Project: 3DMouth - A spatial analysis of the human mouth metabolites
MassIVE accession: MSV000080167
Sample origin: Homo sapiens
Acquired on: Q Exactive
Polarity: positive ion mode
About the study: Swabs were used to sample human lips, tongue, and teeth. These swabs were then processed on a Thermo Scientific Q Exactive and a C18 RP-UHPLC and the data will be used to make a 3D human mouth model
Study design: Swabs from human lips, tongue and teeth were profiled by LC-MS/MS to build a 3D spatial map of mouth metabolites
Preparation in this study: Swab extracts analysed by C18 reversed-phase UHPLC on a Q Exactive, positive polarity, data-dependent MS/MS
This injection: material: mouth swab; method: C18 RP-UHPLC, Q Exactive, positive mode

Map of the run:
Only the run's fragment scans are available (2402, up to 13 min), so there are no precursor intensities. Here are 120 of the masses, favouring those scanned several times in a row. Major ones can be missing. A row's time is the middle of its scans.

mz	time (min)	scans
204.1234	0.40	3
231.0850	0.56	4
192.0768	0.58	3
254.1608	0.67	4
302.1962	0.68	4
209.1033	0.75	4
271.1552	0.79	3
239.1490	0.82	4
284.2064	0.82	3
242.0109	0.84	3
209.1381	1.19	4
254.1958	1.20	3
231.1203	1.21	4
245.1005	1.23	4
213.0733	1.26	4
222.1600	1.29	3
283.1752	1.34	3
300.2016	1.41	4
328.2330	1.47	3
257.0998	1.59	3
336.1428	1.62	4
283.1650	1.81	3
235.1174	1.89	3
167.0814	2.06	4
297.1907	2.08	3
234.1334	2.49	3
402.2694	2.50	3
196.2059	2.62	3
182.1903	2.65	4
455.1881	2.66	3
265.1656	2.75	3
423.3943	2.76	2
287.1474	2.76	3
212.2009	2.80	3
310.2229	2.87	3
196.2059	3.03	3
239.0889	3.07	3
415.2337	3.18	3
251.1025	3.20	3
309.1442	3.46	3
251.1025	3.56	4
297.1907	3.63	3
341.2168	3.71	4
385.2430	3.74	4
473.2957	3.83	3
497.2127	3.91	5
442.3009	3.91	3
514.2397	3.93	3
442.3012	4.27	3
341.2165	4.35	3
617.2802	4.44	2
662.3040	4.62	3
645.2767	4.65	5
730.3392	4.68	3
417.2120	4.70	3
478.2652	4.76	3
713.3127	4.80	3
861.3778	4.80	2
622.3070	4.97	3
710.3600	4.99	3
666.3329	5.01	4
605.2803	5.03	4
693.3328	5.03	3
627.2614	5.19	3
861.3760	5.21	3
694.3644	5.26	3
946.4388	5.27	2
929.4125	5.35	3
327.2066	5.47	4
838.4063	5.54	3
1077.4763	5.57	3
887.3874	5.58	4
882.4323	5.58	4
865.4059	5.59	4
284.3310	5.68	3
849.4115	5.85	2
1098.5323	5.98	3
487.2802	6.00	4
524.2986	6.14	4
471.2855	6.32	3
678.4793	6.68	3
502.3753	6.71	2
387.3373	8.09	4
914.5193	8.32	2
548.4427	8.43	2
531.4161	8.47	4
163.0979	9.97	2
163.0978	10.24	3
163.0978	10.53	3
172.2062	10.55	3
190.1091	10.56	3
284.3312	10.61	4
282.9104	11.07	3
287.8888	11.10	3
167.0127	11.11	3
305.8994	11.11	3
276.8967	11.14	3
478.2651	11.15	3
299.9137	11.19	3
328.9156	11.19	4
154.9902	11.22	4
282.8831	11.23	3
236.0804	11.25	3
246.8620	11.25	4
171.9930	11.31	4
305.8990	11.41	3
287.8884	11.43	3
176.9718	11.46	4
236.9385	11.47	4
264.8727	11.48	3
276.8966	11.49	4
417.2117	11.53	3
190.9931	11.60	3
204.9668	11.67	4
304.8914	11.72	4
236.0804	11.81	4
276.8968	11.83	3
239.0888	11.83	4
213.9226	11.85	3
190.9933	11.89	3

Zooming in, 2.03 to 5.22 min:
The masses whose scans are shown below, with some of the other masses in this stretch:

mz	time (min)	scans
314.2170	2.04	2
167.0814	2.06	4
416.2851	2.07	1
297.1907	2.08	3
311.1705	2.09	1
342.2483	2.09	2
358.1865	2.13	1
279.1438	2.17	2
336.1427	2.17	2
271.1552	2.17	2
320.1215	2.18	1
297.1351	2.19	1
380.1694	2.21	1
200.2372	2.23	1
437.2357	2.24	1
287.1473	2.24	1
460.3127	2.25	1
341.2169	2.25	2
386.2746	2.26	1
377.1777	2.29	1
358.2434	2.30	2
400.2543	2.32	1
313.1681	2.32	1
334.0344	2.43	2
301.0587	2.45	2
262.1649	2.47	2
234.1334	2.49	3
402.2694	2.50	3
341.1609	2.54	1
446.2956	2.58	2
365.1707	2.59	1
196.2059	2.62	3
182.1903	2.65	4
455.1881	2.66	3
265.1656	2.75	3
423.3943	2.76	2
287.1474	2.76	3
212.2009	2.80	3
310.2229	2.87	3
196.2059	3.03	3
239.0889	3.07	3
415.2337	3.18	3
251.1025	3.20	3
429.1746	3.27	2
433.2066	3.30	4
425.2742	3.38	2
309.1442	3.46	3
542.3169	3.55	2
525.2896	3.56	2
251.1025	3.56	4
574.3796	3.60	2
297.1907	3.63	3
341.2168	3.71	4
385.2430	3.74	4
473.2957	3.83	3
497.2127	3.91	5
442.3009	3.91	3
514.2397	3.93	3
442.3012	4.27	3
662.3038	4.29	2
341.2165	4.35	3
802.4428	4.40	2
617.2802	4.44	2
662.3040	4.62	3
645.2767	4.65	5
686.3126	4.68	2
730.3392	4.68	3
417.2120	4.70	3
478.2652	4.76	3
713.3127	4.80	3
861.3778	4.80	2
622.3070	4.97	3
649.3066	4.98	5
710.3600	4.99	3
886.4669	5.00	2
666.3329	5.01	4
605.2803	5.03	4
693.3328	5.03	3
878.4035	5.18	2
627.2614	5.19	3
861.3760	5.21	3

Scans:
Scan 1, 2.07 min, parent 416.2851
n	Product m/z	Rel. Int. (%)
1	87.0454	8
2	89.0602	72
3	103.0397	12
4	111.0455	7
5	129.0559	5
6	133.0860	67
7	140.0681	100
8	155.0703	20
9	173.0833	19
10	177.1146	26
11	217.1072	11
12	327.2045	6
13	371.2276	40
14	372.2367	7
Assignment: Tentative composition C18H42NO9+. This scan alone may not settle the call.
Peak assignments:
- 371.2276 C16H35O9+ loss of C2H7N
- 327.2045 C14H31O8+ loss of C4H11NO
- 217.1072 C10H17O5+
- 129.0559 C6H9O3+
- 111.0455 C6H7O2+
- 103.0397 C4H7O3+
- 89.0602 C4H9O2+
- 87.0454 C4H7O2+

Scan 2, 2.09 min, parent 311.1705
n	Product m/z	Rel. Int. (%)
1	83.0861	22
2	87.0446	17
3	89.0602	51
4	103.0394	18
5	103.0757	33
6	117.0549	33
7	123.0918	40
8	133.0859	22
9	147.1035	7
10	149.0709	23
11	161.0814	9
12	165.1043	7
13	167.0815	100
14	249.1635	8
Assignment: Tentative composition C13H27O8+.
Peak assignments:
- 161.0814 C7H13O4+
- 147.1035 C7H15O3+
- 117.0549 C5H9O3+
- 103.0757 C5H11O2+
- 103.0394 C4H7O3+
- 89.0602 C4H9O2+
- 87.0446 C4H7O2+
- 83.0861 C6H11+

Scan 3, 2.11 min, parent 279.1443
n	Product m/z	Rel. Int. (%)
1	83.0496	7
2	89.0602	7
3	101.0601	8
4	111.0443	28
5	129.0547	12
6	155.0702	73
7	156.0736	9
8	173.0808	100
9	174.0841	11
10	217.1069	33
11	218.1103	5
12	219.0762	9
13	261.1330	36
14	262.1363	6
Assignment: [M+H]+ of C12H22O7; a weak lead is O=C(CCCCC(=O)OCCOCCO)OCCO or something close to it.
Candidates for C12H22O7 [M+H]+, with the chance of each:
- 0.27 O=C(CCCCC(=O)OCCOCCO)OCCO
- 0.03 6-[2-[2-(2-hydroxyethoxy)ethoxy]ethoxy]-6-oxohexanoic acid, O=C(O)CCCCC(=O)OCCOCCOCCO
- 0.70 other
Peak assignments:
- 261.1330 C12H21O6+ loss of H2O
- 217.1069 C10H17O5+ loss of C2H6O2
- 129.0547 C6H9O3+
- 111.0443 C6H7O2+
- 101.0601 C5H9O2+
- 89.0602 C4H9O2+
- 83.0496 C5H7O+

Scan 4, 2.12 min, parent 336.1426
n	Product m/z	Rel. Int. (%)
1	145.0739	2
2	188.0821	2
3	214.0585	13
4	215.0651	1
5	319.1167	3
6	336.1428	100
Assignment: Likely formula C16H19N5O2 ([M+Na]+, ion C16H19N5NaO2+).
Peak assignments:
- 336.1428 C16H19N5NaO2+ precursor
- 319.1167 C16H16N4NaO2+ loss of NH3
- 214.0585 C9H9N3NaO2+

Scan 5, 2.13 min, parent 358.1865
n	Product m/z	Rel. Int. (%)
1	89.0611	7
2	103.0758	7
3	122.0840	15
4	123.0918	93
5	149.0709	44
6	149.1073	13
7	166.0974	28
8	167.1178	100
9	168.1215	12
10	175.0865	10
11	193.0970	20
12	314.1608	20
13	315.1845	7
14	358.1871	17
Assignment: Likely formula C18H23N5O3 ([M+H]+, ion C18H24N5O3+).
Peak assignments:
- 358.1871 C18H24N5O3+ precursor
- 315.1845 C17H23N4O2+ loss of HNCO
- 314.1608 C16H20N5O2+ loss of C2H4O
- 193.0970 C10H13N2O2+
- 175.0865 C10H11N2O+
- 167.1178 C9H15N2O+
- 166.0974 C8H12N3O+
- 149.1073 C9H13N2+
- 149.0709 C8H9N2O+
- 123.0918 C7H11N2+
- 103.0758 C5H11O2+

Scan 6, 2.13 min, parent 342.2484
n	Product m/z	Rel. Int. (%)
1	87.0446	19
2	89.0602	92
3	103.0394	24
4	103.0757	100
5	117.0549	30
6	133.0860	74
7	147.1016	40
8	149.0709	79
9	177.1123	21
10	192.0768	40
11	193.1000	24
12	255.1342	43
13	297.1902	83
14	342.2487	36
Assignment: Likely formula C15H32O7 ([M+NH4]+, ion C15H36NO7+). This scan alone may not settle the call.
Peak assignments:
- 342.2487 C15H36NO7+ precursor
- 297.1902 C13H29O7+ loss of C2H7N
- 177.1123 C8H17O4+
- 147.1016 C7H15O3+
- 117.0549 C5H9O3+
- 103.0757 C5H11O2+
- 103.0394 C4H7O3+
- 89.0602 C4H9O2+
- 87.0446 C4H7O2+

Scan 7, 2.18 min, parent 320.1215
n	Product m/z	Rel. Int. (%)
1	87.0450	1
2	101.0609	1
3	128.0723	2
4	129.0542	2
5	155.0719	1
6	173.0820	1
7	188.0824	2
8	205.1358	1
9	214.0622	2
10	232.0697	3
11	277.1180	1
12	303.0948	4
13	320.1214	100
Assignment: Tentative composition C13H19N3NaO5+.
Peak assignments:
- 320.1214 C13H19N3NaO5+ precursor
- 303.0948 C13H16N2NaO5+ loss of NH3
- 277.1180 C12H18N2NaO4+ loss of HNCO
- 214.0622 C11H8N3O2+
- 205.1358 C12H17N2O+
- 188.0824 C10H10N3O+
- 128.0723 C6H10NO2+
- 101.0609 C5H9O2+
- 87.0450 C4H7O2+

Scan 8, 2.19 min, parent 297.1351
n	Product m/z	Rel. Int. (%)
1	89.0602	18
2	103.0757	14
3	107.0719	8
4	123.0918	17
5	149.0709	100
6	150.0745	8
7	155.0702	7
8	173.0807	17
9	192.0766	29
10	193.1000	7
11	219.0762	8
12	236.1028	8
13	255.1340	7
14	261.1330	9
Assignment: Tentative composition C16H17N4O2+. Another ion of the same compound would help confirm this.
Peak assignments:
- 192.0766 C9H10N3O2+
- 149.0709 C8H9N2O+
- 123.0918 C7H11N2+
- 103.0757 C5H11O2+

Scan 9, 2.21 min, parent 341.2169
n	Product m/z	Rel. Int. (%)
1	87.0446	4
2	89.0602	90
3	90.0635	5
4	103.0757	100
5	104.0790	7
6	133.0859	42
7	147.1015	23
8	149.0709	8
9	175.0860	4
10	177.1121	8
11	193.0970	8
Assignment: [M+H]+ of C15H32O8; a weak lead is COCCOCCOCCOCCOCCOCCOCCO or something close to it.
Candidates for C15H32O8 [M+H]+, with the chance of each:
- 0.41 COCCOCCOCCOCCOCCOCCOCCO
- 0.59 other
Peak assignments:
- 177.1121 C8H17O4+
- 147.1015 C7H15O3+
- 103.0757 C5H11O2+
- 89.0602 C4H9O2+
- 87.0446 C4H7O2+

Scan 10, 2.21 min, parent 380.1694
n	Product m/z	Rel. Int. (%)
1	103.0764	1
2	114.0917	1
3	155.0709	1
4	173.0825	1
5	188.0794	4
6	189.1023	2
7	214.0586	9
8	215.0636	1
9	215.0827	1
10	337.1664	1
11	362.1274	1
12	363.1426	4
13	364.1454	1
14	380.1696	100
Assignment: Likely formula C18H23N5O3 ([M+Na]+, ion C18H23N5NaO3+). Another ion of the same compound would help confirm this.
Peak assignments:
- 380.1696 C18H23N5NaO3+ precursor
- 363.1426 C18H20N4NaO3+ loss of NH3
- 337.1664 C17H22N4NaO2+ loss of HNCO
- 214.0586 C9H9N3NaO2+
- 114.0917 C6H12NO+
- 103.0764 C5H11O2+

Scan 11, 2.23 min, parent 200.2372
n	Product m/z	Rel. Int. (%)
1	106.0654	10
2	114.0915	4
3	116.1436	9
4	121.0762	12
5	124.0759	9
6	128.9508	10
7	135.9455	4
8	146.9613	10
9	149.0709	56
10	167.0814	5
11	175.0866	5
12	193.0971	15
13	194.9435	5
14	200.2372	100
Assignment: Tentative composition C13H30N+. This scan alone may not settle the call.

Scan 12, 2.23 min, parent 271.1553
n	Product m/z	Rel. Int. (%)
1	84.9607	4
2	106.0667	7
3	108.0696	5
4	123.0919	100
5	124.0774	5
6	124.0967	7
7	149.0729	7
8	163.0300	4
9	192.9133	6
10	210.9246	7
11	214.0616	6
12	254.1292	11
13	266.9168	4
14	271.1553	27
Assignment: Tentative composition C15H19N4O+.
Candidates for C15H18N4O [M+H]+, with the chance of each:
- 0.23 1,3-bis(5-amino-2-methylphenyl)urea, Cc1ccc(N)cc1NC(=O)Nc1cc(N)ccc1C
- 0.07 1,3-bis(3-amino-4-methylphenyl)urea, Cc1ccc(NC(=O)Nc2ccc(C)c(N)c2)cc1N
- 0.70 other
Peak assignments:
- 271.1553 C15H19N4O+ precursor
- 254.1292 C15H16N3O+ loss of NH3
- 149.0729 C8H9N2O+
- 124.0774 C7H10NO+
- 123.0919 C7H11N2+
- 106.0667 C7H8N+

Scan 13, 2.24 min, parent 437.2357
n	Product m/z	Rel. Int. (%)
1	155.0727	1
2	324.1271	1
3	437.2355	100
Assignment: Ion formula C18H38NaO10+; adduct and structure open. Another ion of the same compound would help confirm this.

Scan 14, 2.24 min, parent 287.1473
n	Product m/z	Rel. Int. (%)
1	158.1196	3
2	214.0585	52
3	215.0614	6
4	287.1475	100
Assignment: Tentative composition C13H20N4NaO2+. Another ion of the same compound would help confirm this.
Peak assignments:
- 287.1475 C13H20N4NaO2+ precursor
- 214.0585 C9H9N3NaO2+ loss of C4H11N
- 158.1196 C8H16NO2+

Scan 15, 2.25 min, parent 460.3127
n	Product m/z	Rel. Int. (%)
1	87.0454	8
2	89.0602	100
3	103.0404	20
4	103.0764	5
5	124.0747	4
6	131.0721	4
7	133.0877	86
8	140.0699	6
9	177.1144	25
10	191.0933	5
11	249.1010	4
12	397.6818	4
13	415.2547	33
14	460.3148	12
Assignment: [M+NH4]+ of C20H42O10; best candidate, uncertain: PEG-10EO, CCOCCOCCOCCOCCOCCOCCOCCOCCOCCO. Class: Organooxygen compounds.
Candidates for C20H42O10 [M+NH4]+, with the chance of each:
- 0.53 PEG-10EO, CCOCCOCCOCCOCCOCCOCCOCCOCCOCCO
- 0.47 other
Peak assignments:
- 460.3148 C20H46NO10+ precursor
- 415.2547 C18H39O10+ loss of C2H7N
- 191.0933 C8H15O5+
- 177.1144 C8H17O4+
- 131.0721 C6H11O3+
- 103.0764 C5H11O2+
- 103.0404 C4H7O3+
- 89.0602 C4H9O2+
- 87.0454 C4H7O2+

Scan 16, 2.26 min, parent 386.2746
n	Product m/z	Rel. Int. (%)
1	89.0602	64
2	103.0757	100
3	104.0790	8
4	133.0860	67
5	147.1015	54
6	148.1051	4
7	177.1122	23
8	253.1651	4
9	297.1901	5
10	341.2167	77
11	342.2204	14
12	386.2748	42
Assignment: Tentative composition C17H40NO8+.
Peak assignments:
- 386.2748 C17H40NO8+ precursor
- 341.2167 C15H33O8+ loss of C2H7N
- 297.1901 C13H29O7+ loss of C4H11NO
- 253.1651 C11H25O6+
- 177.1122 C8H17O4+
- 147.1015 C7H15O3+
- 103.0757 C5H11O2+
- 89.0602 C4H9O2+

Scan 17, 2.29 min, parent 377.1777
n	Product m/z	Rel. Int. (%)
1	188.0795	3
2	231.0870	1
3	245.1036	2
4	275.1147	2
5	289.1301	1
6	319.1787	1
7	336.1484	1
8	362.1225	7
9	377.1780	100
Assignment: Ion formula C15H30NaO9+; adduct and structure open. Another ion of the same compound would help confirm this.

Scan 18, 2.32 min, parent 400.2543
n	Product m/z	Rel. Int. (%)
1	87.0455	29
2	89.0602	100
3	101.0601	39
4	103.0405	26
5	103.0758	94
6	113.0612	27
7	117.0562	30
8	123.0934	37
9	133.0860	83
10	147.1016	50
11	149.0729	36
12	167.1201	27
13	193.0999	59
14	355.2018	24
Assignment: Likely formula C17H34O9 ([M+NH4]+, ion C17H38NO9+). This scan alone may not settle the call.
Peak assignments:
- 193.0999 C15H13+
- 147.1016 C7H15O3+
- 117.0562 C5H9O3+
- 113.0612 C6H9O2+
- 103.0758 C5H11O2+
- 103.0405 C4H7O3+
- 101.0601 C5H9O2+
- 89.0602 C4H9O2+
- 87.0455 C4H7O2+

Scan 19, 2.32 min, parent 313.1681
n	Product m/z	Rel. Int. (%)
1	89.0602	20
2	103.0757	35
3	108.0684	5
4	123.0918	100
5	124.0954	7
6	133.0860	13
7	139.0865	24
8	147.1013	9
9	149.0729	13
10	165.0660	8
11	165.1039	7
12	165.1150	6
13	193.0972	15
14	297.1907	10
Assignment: Fragments with one fitting formula: 89.0602 C4H9O2+. Commonly read as 89.0602 (polyethylene glycol unit), though other structures fit. Ranked ion formulas (unconfirmed): C15H26N2O3P+, score 0.11.

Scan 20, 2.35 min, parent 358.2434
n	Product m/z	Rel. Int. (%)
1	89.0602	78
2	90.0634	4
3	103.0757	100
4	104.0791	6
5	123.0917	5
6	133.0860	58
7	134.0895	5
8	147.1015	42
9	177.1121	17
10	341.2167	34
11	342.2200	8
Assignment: Appears at about the same time as scan 9, and the two masses fit one molecule, C15H32O8, as [M+H]+ there and [M+NH4]+ here. [M+NH4]+ of C15H32O8, probably COCCOCCOCCOCCOCCOCCOCCO.
Candidates for C15H32O8 [M+NH4]+, with the chance of each:
- 0.76 COCCOCCOCCOCCOCCOCCOCCO
- 0.24 other
Peak assignments:
- 341.2167 C15H33O8+ loss of NH3
- 177.1121 C8H17O4+
- 147.1015 C7H15O3+ (*CCOCCOCCOC)
- 103.0757 C5H11O2+ (*CCOCCOC)
- 89.0602 C4H9O2+

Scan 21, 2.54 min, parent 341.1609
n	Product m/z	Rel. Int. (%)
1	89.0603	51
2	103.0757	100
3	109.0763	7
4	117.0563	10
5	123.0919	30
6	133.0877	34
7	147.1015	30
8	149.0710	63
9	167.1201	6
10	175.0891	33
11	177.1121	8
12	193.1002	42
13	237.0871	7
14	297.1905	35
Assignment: Tentative composition C18H21N4O3+. Another ion of the same compound would help confirm this.
Peak assignments:
- 193.1002 C15H13+
- 175.0891 C10H11N2O+
- 167.1201 C9H15N2O+
- 149.0710 C8H9N2O+
- 147.1015 C7H15O3+
- 123.0919 C7H11N2+
- 117.0563 C5H9O3+
- 109.0763 C6H9N2+
- 103.0757 C5H11O2+

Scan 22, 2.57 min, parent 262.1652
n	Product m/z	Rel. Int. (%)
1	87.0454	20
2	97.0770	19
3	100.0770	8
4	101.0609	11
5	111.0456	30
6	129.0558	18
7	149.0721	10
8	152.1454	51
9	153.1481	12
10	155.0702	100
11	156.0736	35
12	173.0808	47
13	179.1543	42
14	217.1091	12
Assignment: Tentative composition C12H24NO5+.

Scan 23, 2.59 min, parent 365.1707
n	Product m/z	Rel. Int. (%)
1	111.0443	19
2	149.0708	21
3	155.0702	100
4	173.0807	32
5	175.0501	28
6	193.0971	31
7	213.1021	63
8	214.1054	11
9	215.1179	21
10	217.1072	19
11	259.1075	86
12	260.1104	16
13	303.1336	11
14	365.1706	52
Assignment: Likely formula C18H24N2O6 ([M+H]+, ion C18H25N2O6+).
Peak assignments:
- 365.1706 C18H25N2O6+ precursor
- 303.1336 C16H19N2O4+ loss of C2H6O2
- 259.1075 C14H15N2O3+
- 217.1072 C10H17O5+
- 215.1179 C13H15N2O+
- 213.1021 C13H13N2O+
- 193.0971 C10H13N2O2+
- 175.0501 C9H7N2O2+
- 149.0708 C8H9N2O+
- 111.0443 C6H7O2+

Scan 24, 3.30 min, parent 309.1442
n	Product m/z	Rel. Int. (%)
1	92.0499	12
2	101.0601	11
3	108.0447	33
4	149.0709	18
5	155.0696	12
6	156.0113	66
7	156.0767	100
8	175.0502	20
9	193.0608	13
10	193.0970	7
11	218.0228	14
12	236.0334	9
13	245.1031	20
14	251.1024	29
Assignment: Likely formula C15H20N2O5 ([M+H]+, ion C15H21N2O5+). This scan alone may not settle the call.
Peak assignments:
- 251.1024 C12H15N2O4+ loss of C3H6O
- 193.0970 C10H13N2O2+
- 193.0608 C9H9N2O3+
- 175.0502 C9H7N2O2+
- 149.0709 C8H9N2O+
- 108.0447 C6H6NO+
- 101.0601 C5H9O2+
- 92.0499 C6H6N+

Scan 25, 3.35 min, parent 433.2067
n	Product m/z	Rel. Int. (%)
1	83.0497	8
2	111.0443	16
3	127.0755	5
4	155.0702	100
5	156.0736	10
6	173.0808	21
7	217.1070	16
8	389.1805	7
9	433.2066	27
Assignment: [M+H]+ of C20H32O10; best candidate, uncertain: 1,4,7,14,17,20-hexaoxacyclohexacosane-8,13,21,26-tetrone, O=C1CCCCC(=O)OCCOCCOC(=O)CCCCC(=O)OCCOCCO1. Class: Carboxylic acids and derivatives.
Candidates for C20H32O10 [M+H]+, with the chance of each:
- 0.67 1,4,7,14,17,20-hexaoxacyclohexacosane-8,13,21,26-tetrone, O=C1CCCCC(=O)OCCOCCOC(=O)CCCCC(=O)OCCOCCO1
- 0.33 other
Peak assignments:
- 433.2066 C20H33O10+ precursor
- 389.1805 C18H29O9+ loss of C2H4O
- 217.1070 C10H17O5+
- 127.0755 C7H11O2+
- 111.0443 C6H7O2+
- 83.0497 C5H7O+

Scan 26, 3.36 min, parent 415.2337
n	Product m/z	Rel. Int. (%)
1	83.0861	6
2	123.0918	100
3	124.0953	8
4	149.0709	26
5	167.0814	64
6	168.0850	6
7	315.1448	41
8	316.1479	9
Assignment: Tentative composition C22H31N4O4+.
Peak assignments:
- 315.1448 C16H19N4O3+
- 167.0814 C8H11N2O2+
- 149.0709 C8H9N2O+
- 123.0918 C7H11N2+
- 83.0861 C6H11+

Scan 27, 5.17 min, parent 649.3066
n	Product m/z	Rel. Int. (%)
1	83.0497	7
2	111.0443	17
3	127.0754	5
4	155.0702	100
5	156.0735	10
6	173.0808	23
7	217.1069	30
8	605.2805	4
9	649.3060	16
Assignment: Tentative composition C30H49O15+.
Candidates for C30H48O15 [M+H]+, with the chance of each:
- 0.22 O=C1CCCCC(=O)OCCOCCOC(=O)CCCCC(=O)OCCOCCOC(=O)CCCCC(=O)OCCOCCO1 (in silico)
- 0.78 other
Peak assignments:
- 649.3060 C30H49O15+ precursor
- 605.2805 C28H45O14+ loss of C2H4O
- 217.1069 C10H17O5+
- 127.0754 C7H11O2+
- 111.0443 C6H7O2+
- 83.0497 C5H7O+

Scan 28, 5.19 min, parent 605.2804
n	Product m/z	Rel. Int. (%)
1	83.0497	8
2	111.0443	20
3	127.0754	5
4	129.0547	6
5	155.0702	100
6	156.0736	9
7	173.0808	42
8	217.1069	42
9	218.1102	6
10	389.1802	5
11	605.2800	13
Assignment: Likely formula C28H44O14 ([M+H]+, ion C28H45O14+).
Peak assignments:
- 605.2800 C28H45O14+ precursor
- 389.1802 C18H29O9+
- 217.1069 C10H17O5+
- 129.0547 C6H9O3+
- 127.0754 C7H11O2+
- 111.0443 C6H7O2+
- 83.0497 C5H7O+

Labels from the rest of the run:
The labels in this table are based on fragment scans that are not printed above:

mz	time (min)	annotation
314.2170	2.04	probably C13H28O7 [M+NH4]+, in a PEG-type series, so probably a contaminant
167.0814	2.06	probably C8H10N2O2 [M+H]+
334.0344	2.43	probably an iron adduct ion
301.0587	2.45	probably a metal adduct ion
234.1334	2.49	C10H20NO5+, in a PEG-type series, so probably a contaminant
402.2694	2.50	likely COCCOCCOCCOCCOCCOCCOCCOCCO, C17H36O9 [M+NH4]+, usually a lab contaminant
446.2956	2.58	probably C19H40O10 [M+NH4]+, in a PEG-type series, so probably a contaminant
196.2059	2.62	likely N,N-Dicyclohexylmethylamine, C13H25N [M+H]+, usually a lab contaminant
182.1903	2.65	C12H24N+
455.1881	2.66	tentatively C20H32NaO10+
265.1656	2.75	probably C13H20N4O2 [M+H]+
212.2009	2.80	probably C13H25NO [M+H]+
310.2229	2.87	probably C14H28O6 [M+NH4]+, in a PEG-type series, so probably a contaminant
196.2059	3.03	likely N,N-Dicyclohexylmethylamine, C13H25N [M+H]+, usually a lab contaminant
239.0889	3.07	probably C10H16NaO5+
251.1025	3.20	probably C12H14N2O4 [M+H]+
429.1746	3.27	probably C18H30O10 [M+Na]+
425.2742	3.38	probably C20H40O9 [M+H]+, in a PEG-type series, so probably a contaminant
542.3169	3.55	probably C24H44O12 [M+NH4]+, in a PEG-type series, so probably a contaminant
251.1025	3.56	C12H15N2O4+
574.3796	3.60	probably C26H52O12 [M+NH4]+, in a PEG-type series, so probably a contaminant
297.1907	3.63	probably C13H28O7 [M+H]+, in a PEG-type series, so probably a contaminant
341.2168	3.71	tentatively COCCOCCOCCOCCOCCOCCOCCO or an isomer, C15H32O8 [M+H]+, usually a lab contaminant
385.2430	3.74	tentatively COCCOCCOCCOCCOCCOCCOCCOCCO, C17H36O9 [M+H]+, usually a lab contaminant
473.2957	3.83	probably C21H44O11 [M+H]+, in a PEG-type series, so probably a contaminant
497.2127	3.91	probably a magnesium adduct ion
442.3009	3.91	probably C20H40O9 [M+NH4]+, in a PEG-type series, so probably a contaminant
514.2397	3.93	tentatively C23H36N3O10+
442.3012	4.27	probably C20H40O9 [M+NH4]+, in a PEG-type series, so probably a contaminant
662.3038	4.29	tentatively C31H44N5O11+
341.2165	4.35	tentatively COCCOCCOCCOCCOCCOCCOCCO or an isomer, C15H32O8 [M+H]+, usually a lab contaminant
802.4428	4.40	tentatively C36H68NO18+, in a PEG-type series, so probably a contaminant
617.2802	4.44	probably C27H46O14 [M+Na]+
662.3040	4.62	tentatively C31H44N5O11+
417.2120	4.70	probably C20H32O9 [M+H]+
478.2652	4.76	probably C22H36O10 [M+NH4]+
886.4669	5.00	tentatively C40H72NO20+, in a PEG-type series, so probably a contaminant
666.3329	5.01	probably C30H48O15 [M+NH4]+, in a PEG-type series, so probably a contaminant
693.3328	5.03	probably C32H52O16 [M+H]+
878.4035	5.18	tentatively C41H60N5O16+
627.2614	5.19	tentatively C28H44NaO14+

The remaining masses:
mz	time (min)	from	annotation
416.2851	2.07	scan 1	tentatively C18H42NO9+
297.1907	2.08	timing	probably [M+H]+ of the molecule that gives 314.2170 (C13H28O7), in a PEG-type series, so probably a contaminant
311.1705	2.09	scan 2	tentatively C13H27O8+
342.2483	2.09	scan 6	probably C15H32O7 [M+NH4]+, in a PEG-type series, so probably a contaminant
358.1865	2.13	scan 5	probably C18H23N5O3 [M+H]+
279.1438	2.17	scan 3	tentatively O=C(CCCCC(=O)OCCOCCO)OCCO or an isomer, C12H22O7 [M+H]+, usually a lab contaminant
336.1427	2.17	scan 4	probably C16H19N5O2 [M+Na]+
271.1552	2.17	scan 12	tentatively C15H19N4O+
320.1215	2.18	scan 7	tentatively C13H19N3NaO5+
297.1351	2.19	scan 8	tentatively C16H17N4O2+
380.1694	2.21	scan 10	probably C18H23N5O3 [M+Na]+
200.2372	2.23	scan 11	tentatively C13H30N+
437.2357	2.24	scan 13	probably C18H38NaO10+
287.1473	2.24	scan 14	tentatively C13H20N4NaO2+
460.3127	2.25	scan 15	tentatively PEG-10EO, C20H42O10 [M+NH4]+, usually a lab contaminant
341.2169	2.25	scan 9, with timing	probably [M+H]+ of the molecule that gives 358.2434 (likely COCCOCCOCCOCCOCCOCCOCCO), usually a lab contaminant
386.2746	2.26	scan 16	tentatively C17H40NO8+, in a PEG-type series, so probably a contaminant
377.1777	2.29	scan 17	probably C15H30NaO9+
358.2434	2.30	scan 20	likely COCCOCCOCCOCCOCCOCCOCCO, C15H32O8 [M+NH4]+, usually a lab contaminant
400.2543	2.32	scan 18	probably C17H34O9 [M+NH4]+
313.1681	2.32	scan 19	not assigned
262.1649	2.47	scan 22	tentatively C12H24NO5+, in a PEG-type series, so probably a contaminant
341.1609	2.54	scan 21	tentatively C18H21N4O3+
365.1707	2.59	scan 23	probably C18H24N2O6 [M+H]+
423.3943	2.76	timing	probably [2M+H]+ of the molecule that gives 212.2009 (C13H25NO)
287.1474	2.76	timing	probably [M+Na]+ of the molecule that gives 265.1656 (C13H20N4O2)
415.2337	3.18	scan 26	tentatively C22H31N4O4+
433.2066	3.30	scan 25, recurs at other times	tentatively 1,4,7,14,17,20-hexaoxacyclohexacosane-8,13,21,26-tetrone, C20H32O10 [M+H]+, usually a lab contaminant (perhaps background, or a peak's tail)
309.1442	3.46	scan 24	probably C15H20N2O5 [M+H]+
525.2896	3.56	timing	probably [M+H]+ of the molecule that gives 542.3169 (C24H44O12), in a PEG-type series, so probably a contaminant
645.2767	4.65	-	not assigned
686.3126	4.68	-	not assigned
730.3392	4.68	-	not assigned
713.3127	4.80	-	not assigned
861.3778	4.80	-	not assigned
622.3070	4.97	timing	probably [M+NH4]+ of the molecule that gives 605.2803 (C28H44O14)
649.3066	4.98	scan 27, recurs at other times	tentatively C30H49O15+ (perhaps background, or a peak's tail)
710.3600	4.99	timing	probably [M+NH4]+ of the molecule that gives 693.3328 (C32H52O16)
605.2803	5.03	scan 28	probably C28H44O14 [M+H]+
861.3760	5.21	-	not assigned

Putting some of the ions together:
- At 2.04 min, 2 masses probably come from one molecule, C13H28O7, in a PEG-type series, so probably a contaminant: 314.2170 [M+NH4]+ and 297.1907 [M+H]+.
- At 2.30 min, 2 masses probably come from one molecule, likely COCCOCCOCCOCCOCCOCCOCCO (C15H32O8), usually a lab contaminant: 358.2434 [M+NH4]+ and 341.2169 [M+H]+.
- At 2.75 min, 2 masses probably come from one molecule, C13H20N4O2: 265.1656 [M+H]+ and 287.1474 [M+Na]+.
- At 2.80 min, 2 masses probably come from one molecule, C13H25NO: 212.2009 [M+H]+ and 423.3943 [2M+H]+.
- At 3.55 min, 2 masses probably come from one molecule, C24H44O12, in a PEG-type series, so probably a contaminant: 542.3169 [M+NH4]+ and 525.2896 [M+H]+.
- At 5.03 min, 2 masses probably come from one molecule, C28H44O14: 605.2803 [M+H]+ and 622.3070 [M+NH4]+.
- At 5.03 min, 2 masses probably come from one molecule, C32H52O16: 693.3328 [M+H]+ and 710.3600 [M+NH4]+.